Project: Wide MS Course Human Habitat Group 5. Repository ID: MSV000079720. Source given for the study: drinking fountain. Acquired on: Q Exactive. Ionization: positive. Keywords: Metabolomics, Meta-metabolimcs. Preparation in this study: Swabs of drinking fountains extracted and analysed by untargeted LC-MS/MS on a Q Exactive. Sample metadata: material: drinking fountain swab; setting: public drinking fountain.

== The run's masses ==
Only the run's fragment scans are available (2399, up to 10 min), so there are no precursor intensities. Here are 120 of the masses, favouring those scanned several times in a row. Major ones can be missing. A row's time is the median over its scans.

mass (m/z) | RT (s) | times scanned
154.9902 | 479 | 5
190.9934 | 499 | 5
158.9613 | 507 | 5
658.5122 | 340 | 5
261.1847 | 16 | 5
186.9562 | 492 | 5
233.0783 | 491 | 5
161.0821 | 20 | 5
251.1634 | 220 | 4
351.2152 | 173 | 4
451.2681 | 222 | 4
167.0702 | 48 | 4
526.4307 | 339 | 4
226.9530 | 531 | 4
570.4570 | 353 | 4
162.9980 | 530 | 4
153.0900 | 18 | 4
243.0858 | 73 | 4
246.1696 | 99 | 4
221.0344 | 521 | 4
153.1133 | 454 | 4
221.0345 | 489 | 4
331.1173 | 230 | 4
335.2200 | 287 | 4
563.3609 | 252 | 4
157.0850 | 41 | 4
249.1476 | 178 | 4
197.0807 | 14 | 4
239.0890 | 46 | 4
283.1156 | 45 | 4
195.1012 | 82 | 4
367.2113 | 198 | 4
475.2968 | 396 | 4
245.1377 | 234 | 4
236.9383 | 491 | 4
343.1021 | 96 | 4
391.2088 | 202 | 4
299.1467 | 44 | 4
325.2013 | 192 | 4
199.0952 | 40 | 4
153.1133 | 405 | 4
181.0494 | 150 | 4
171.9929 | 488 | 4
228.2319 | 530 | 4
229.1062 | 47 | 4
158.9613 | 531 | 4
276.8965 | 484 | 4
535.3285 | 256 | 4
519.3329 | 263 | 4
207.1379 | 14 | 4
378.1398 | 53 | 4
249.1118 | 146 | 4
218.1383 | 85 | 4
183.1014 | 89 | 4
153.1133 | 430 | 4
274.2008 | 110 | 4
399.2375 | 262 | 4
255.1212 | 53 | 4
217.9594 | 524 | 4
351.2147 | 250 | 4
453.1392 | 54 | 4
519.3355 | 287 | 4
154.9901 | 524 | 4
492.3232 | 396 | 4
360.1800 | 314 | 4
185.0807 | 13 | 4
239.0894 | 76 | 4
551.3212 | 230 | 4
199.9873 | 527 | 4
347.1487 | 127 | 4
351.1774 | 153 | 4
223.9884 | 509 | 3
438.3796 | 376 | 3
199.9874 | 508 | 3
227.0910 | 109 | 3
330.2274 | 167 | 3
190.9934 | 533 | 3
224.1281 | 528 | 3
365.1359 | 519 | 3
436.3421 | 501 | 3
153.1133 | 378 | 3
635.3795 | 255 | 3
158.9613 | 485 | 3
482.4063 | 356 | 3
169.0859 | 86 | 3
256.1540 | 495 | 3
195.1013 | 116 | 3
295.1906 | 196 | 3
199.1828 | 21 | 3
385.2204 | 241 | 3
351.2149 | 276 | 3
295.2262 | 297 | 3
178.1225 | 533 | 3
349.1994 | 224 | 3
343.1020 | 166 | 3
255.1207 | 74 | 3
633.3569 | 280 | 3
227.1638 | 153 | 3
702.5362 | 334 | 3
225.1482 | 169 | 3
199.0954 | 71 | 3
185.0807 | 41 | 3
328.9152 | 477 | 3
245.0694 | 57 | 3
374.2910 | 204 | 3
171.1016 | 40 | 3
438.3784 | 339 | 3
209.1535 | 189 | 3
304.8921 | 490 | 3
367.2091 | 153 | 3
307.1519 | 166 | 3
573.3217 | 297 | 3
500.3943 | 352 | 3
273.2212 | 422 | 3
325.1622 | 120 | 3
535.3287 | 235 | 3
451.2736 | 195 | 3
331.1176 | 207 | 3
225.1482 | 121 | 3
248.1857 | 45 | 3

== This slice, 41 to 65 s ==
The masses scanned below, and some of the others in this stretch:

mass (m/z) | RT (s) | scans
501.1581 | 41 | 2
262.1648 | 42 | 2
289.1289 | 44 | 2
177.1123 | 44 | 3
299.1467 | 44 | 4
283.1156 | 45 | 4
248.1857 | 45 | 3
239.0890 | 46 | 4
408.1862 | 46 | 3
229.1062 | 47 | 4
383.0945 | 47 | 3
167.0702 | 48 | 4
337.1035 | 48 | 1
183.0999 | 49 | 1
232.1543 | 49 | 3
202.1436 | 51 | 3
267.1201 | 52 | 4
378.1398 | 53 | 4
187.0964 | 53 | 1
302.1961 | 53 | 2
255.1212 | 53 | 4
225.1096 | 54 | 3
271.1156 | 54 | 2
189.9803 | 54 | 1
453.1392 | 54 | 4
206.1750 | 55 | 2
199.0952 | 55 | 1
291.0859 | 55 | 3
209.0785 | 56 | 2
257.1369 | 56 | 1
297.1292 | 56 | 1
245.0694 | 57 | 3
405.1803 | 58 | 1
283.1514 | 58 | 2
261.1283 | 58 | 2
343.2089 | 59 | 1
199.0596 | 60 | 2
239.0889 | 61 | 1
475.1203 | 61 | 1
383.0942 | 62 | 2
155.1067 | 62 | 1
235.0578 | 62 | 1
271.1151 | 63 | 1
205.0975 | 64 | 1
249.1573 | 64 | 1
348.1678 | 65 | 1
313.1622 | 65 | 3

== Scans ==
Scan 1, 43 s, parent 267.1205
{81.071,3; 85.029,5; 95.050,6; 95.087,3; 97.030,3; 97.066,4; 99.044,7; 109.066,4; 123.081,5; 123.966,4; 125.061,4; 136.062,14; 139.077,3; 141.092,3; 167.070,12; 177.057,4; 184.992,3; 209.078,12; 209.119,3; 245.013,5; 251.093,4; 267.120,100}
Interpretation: Best ion formula, uncertain: C12H20NaO5+. This scan alone may not settle the call.

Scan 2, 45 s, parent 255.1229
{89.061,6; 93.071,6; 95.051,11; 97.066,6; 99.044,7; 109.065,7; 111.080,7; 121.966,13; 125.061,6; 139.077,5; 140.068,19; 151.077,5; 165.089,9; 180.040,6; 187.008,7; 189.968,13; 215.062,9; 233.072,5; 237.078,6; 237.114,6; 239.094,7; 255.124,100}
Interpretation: Losses from the precursor: C6H10O4 to 109.065, C6H10O5 to 93.071. Fragments with one fitting formula: 111.080 C7H11O+, 109.065 C7H9O+, 99.044 C5H7O2+.

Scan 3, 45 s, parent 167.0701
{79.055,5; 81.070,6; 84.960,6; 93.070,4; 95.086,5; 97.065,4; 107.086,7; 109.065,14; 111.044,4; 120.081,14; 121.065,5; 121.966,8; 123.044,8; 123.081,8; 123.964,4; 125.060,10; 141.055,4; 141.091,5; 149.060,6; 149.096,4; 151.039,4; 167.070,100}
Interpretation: Losses from the precursor: H2O to 149.060, C2H2O to 125.060, CH2O2 to 121.065, C3H2O3 to 81.070. Fragments with one fitting formula: 125.060 C7H9O2+, 123.044 C7H7O2+, 121.065 C8H9O+, 111.044 C6H7O2+, 109.065 C7H9O+, 107.086 C8H11+, 97.065 C6H9O+, 95.086 C7H11+, 93.070 C7H9+, 81.070 C6H9+, 79.055 C6H7+.

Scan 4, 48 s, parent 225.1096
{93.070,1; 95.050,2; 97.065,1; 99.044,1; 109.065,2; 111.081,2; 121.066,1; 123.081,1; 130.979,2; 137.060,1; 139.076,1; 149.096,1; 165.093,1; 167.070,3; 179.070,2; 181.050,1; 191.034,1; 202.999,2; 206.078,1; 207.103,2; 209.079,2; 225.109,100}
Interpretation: Ion C10H18NaO4+, likely [M+Na]+ of C10H18O4; structure open.

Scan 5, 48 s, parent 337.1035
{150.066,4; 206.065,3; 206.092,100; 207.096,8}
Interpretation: Best ion formula, uncertain: C18H18NaO5+. This ion alone may not settle the call.

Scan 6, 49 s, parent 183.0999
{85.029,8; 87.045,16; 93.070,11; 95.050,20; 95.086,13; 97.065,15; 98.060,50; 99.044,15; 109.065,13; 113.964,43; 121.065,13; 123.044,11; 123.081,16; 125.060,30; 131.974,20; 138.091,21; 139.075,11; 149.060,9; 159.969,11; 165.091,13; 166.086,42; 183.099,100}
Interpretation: The ion is C6H11N6O+. May be an in-source fragment.

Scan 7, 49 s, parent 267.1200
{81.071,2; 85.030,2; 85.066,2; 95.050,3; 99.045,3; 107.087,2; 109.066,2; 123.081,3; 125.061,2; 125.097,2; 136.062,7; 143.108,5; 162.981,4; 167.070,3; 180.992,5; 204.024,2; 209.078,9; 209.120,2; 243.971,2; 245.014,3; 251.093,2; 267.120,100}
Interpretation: Ion C12H20NaO5+, likely [M+Na]+ of C12H20O5; structure open.

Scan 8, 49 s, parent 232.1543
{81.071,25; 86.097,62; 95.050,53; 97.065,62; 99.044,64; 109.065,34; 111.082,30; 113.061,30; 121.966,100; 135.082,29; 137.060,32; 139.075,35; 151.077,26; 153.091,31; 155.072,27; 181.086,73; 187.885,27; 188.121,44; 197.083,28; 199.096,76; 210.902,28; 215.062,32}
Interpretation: Best ion formula, uncertain: C11H22NO4+.

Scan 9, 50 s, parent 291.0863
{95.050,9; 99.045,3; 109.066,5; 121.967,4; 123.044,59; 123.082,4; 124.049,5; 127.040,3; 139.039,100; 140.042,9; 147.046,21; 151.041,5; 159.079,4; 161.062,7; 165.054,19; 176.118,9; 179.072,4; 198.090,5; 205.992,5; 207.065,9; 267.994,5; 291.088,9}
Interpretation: [M+H]+ of C15H14O6, probably epicatechin, Oc1cc(O)c2c(c1)OC(c1ccc(O)c(O)c1)C(O)C2. This scan alone may not settle the call. Estimated probability 0.73.
Candidates for C15H14O6 [M+H]+, with the chance of each: epicatechin, Oc1cc(O)c2c(c1)OC(c1ccc(O)c(O)c1)C(O)C2 (73%); Oc1cc(O)c(CC2OC2c2ccc(O)c(O)c2)c(O)c1 (3%); other (24%)
Annotated peaks: 95.050 = C6H7O+; 123.044 = C7H7O2+; 139.039 = C7H7O3+; 165.054 = C9H9O3+; 207.065 = C11H11O4+ loss of C4H4O2; 291.088 = C15H15O6+ precursor

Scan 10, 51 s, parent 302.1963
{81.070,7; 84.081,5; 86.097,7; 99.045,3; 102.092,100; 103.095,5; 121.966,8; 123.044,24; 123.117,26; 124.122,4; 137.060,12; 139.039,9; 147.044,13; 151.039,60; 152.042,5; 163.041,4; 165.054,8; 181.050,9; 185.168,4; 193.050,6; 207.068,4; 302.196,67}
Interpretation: [M+H]+ of C15H27NO5; best candidate, uncertain: CC1(C)CC(OC(=O)CCC(=O)O)CC(C)(C)N1CCO. Estimated probability 0.70.
Candidates for C15H27NO5 [M+H]+, with the chance of each: CC1(C)CC(OC(=O)CCC(=O)O)CC(C)(C)N1CCO (70%); other (30%)
Annotated peaks: 81.070 = C6H9+; 84.081 = C5H10N+; 86.097 = C5H12N+; 102.092 = C5H12NO+; 123.044 = C7H7O2+; 123.117 = C9H15+; 137.060 = C8H9O2+; 139.039 = C7H7O3+; 147.044 = C9H7O2+; 151.039 = C8H7O3+; 165.054 = C9H9O3+; 302.196 = C15H28NO5+ precursor

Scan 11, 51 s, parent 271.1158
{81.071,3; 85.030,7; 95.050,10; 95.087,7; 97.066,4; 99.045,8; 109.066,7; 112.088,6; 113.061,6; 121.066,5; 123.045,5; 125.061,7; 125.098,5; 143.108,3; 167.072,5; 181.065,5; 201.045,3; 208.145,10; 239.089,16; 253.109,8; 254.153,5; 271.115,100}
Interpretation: Likely inorganic or metal-containing ion. This scan alone may not settle the call. Estimated probability 0.62.

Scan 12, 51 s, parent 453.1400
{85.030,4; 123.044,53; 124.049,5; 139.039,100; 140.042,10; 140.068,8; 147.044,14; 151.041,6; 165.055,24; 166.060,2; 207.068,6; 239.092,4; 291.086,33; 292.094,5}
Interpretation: [M+H]+ of C21H24O11; a weak lead is Catechin 7-O-glucopyranoside, OCC1OC(Oc2cc(O)c3c(c2)OC(c2ccc(O)c(O)c2)C(O)C3)C(O)C(O)C1O or something close to it. Estimated probability 0.50.
Annotated peaks: 123.044 = C7H7O2+; 139.039 = C7H7O3+; 147.044 = C9H7O2+; 165.055 = C9H9O3+; 239.092 = C12H15O5+; 291.086 = C15H15O6+

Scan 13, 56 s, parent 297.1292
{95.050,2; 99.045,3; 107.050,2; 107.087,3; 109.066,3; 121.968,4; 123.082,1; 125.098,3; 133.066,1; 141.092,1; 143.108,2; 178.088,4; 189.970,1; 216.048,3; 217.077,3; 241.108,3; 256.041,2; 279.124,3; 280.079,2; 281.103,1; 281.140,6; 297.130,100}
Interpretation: Unknown.

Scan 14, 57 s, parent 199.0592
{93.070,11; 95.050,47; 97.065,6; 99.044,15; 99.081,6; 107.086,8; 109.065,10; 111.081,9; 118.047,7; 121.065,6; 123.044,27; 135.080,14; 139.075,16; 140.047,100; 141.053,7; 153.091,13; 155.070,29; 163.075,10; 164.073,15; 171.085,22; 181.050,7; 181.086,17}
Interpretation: [M+H]+ of C9H10O5; a weak lead is Syringic acid, COc1cc(C(=O)O)cc(OC)c1O or something close to it. Estimated probability 0.53.
Candidates for C9H10O5 [M+H]+, with the chance of each: Syringic acid, COc1cc(C(=O)O)cc(OC)c1O (27%); 3-Hydroxy-4,5-dimethoxybenzoic acid, COc1cc(C(=O)O)cc(O)c1OC (16%); other (57%)
Annotated peaks: 93.070 = C7H9+; 95.050 = C6H7O+; 97.065 = C6H9O+; 99.044 = C5H7O2+; 99.081 = C6H11O+ loss of C3O4; 109.065 = C7H9O+ loss of C2H2O4; 111.081 = C7H11O+ loss of C2O4; 121.065 = C8H9O+ loss of CH2O4; 123.044 = C7H7O2+ loss of C2H4O3; 140.047 = C7H8O3+•; 155.070 = C8H11O3+ loss of CO2; 181.050 = C9H9O4+ loss of H2O

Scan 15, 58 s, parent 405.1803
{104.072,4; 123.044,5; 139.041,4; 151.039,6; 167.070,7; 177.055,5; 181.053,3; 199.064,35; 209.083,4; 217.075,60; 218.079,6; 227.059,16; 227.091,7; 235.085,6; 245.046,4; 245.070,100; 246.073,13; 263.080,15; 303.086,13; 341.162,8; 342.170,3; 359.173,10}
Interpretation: Fragments with one fitting formula: 123.044 C7H7O2+. Ranked ion formulas (unconfirmed): C16H29N4O6S+, score 0.09.

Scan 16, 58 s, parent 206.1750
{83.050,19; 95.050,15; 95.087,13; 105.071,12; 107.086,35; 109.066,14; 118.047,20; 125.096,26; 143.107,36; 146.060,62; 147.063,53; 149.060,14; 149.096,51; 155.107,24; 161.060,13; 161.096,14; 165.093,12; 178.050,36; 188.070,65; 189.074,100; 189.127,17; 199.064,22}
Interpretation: Best ion formula, uncertain: C10H24NO3+. Much of the strong signal is not assigned to this ion.

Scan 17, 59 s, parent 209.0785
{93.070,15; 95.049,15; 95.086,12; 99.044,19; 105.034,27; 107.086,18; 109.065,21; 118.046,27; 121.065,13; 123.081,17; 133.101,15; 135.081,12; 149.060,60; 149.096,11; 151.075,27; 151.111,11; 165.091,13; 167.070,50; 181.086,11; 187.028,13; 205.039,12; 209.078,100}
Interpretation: Ion C9H14NaO4+, likely [M+Na]+ of C9H14O4; structure open. This ion alone may not settle the call. Estimated probability 0.87.
Annotated peaks: 93.070 = C7H9+; 95.049 = C6H7O+; 95.086 = C7H11+; 99.044 = C5H7O2+; 105.034 = C7H5O+; 107.086 = C8H11+; 109.065 = C7H9O+; 121.065 = C8H9O+; 149.060 = C9H9O2+; 151.075 = C9H11O2+; 167.070 = C9H11O3+; 209.078 = C9H14NaO4+ precursor

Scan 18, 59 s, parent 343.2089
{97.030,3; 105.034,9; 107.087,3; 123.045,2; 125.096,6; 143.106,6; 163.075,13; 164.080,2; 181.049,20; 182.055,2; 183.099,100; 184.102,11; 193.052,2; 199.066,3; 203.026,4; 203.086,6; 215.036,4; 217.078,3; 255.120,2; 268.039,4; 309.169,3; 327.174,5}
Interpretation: Best ion formula, uncertain: C16H32NaO6+. Estimated probability 0.85.
Annotated peaks: 105.034 = C7H5O+; 143.106 = C8H15O2+; 163.075 = C10H11O2+; 183.099 = C8H16NaO3+

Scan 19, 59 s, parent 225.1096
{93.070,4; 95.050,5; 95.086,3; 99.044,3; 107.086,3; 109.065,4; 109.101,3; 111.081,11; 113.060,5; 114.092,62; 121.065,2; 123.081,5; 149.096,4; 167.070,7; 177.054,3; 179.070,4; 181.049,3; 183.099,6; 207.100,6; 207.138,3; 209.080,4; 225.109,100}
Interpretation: Best ion formula, uncertain: C10H18NaO4+.

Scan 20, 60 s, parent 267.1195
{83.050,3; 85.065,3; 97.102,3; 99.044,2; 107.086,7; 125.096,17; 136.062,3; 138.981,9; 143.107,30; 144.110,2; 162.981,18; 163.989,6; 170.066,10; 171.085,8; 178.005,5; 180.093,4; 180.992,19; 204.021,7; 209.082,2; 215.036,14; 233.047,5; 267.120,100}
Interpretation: Ion C12H20NaO5+, likely [M+Na]+ of C12H20O5; structure open.

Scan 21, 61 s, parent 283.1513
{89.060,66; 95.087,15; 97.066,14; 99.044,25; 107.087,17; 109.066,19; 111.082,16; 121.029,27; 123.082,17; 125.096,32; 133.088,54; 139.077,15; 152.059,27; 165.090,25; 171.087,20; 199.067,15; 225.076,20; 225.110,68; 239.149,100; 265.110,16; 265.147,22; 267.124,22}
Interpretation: Fragments with one fitting formula: 171.087 C6H11N4O2+, 99.044 C5H7O2+, 89.060 C4H9O2+. Commonly read as 89.060 (polyethylene glycol unit), though other structures fit.

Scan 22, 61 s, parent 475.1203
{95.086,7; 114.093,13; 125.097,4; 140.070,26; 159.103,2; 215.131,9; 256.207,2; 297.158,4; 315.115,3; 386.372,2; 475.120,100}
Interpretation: The ion is C21H24NaO11+. This ion alone may not settle the call.

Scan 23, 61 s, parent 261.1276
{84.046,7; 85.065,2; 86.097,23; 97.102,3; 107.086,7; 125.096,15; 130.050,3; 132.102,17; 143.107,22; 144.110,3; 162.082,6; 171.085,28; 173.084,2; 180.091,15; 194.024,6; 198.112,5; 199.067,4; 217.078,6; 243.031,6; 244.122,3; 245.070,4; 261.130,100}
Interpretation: Fragments with one fitting formula: 130.050 C5H8NO3+, 107.086 C8H11+, 97.102 C7H13+, 86.097 C5H12N+, 85.065 C5H9O+. Commonly read as 86.097 (leucine or isoleucine immonium), though other structures fit.

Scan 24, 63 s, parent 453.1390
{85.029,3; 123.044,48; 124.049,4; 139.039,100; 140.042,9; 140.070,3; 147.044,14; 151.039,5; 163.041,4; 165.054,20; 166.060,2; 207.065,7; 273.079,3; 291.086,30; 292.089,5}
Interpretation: [M+H]+ of C21H24O11; a weak lead is Catechin 7-O-glucopyranoside, OCC1OC(Oc2cc(O)c3c(c2)OC(c2ccc(O)c(O)c2)C(O)C3)C(O)C(O)C1O or something close to it. Estimated probability 0.50. Likely class: Flavonoids.
Annotated peaks: 123.044 = C7H7O2+; 139.039 = C7H7O3+; 147.044 = C9H7O2+; 151.039 = C8H7O3+; 165.054 = C9H9O3+; 207.065 = C11H11O4+; 291.086 = C15H15O6+

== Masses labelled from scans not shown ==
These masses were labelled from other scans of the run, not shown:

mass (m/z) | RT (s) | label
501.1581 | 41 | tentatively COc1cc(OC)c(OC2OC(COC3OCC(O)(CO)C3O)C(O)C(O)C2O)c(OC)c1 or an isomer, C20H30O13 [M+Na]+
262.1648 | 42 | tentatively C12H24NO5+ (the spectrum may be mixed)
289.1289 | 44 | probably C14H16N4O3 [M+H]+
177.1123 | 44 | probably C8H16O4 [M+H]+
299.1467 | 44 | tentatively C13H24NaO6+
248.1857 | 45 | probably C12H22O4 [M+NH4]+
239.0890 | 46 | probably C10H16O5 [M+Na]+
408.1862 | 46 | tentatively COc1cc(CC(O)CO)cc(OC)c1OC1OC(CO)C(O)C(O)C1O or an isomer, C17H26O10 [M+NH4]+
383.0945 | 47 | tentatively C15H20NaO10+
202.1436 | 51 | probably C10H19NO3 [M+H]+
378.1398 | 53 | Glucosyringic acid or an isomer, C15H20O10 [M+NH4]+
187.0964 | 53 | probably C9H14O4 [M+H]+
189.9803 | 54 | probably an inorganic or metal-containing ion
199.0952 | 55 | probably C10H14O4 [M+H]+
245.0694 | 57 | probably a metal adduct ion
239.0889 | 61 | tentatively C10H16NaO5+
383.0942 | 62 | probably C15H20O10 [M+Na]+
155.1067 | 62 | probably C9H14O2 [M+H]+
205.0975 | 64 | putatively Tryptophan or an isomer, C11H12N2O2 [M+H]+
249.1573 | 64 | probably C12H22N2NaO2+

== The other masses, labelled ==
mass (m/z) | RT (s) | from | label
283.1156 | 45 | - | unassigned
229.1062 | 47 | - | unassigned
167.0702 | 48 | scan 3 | unassigned
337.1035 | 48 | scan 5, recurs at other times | tentatively C18H18NaO5+ (perhaps background, or a peak's tail)
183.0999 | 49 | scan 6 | probably C6H11N6O+
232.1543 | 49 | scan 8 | tentatively C11H22NO4+
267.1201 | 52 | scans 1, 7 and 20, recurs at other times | probably C12H20O5 [M+Na]+ (perhaps background, or a peak's tail)
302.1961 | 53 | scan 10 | tentatively CC1(C)CC(OC(=O)CCC(=O)O)CC(C)(C)N1CCO, C15H27NO5 [M+H]+, usually a lab contaminant
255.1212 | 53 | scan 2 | unassigned
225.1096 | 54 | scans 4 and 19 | probably C10H18O4 [M+Na]+
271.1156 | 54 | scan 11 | probably an inorganic or metal-containing ion
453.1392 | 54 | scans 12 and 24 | tentatively Catechin 7-O-glucopyranoside or an isomer, C21H24O11 [M+H]+
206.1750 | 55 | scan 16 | tentatively C10H24NO3+ (the spectrum may be mixed)
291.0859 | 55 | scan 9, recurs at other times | likely epicatechin, C15H14O6 [M+H]+ (perhaps background, or a peak's tail)
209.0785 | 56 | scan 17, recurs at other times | probably C9H14O4 [M+Na]+ (perhaps background, or a peak's tail)
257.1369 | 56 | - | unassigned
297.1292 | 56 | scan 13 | unassigned
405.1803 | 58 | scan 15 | unassigned
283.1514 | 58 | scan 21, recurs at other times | unassigned (perhaps background, or a peak's tail)
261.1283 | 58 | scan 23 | unassigned
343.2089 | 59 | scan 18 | tentatively C16H32NaO6+
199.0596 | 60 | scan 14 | tentatively Syringic acid or an isomer, C9H10O5 [M+H]+
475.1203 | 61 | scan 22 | probably C21H24NaO11+
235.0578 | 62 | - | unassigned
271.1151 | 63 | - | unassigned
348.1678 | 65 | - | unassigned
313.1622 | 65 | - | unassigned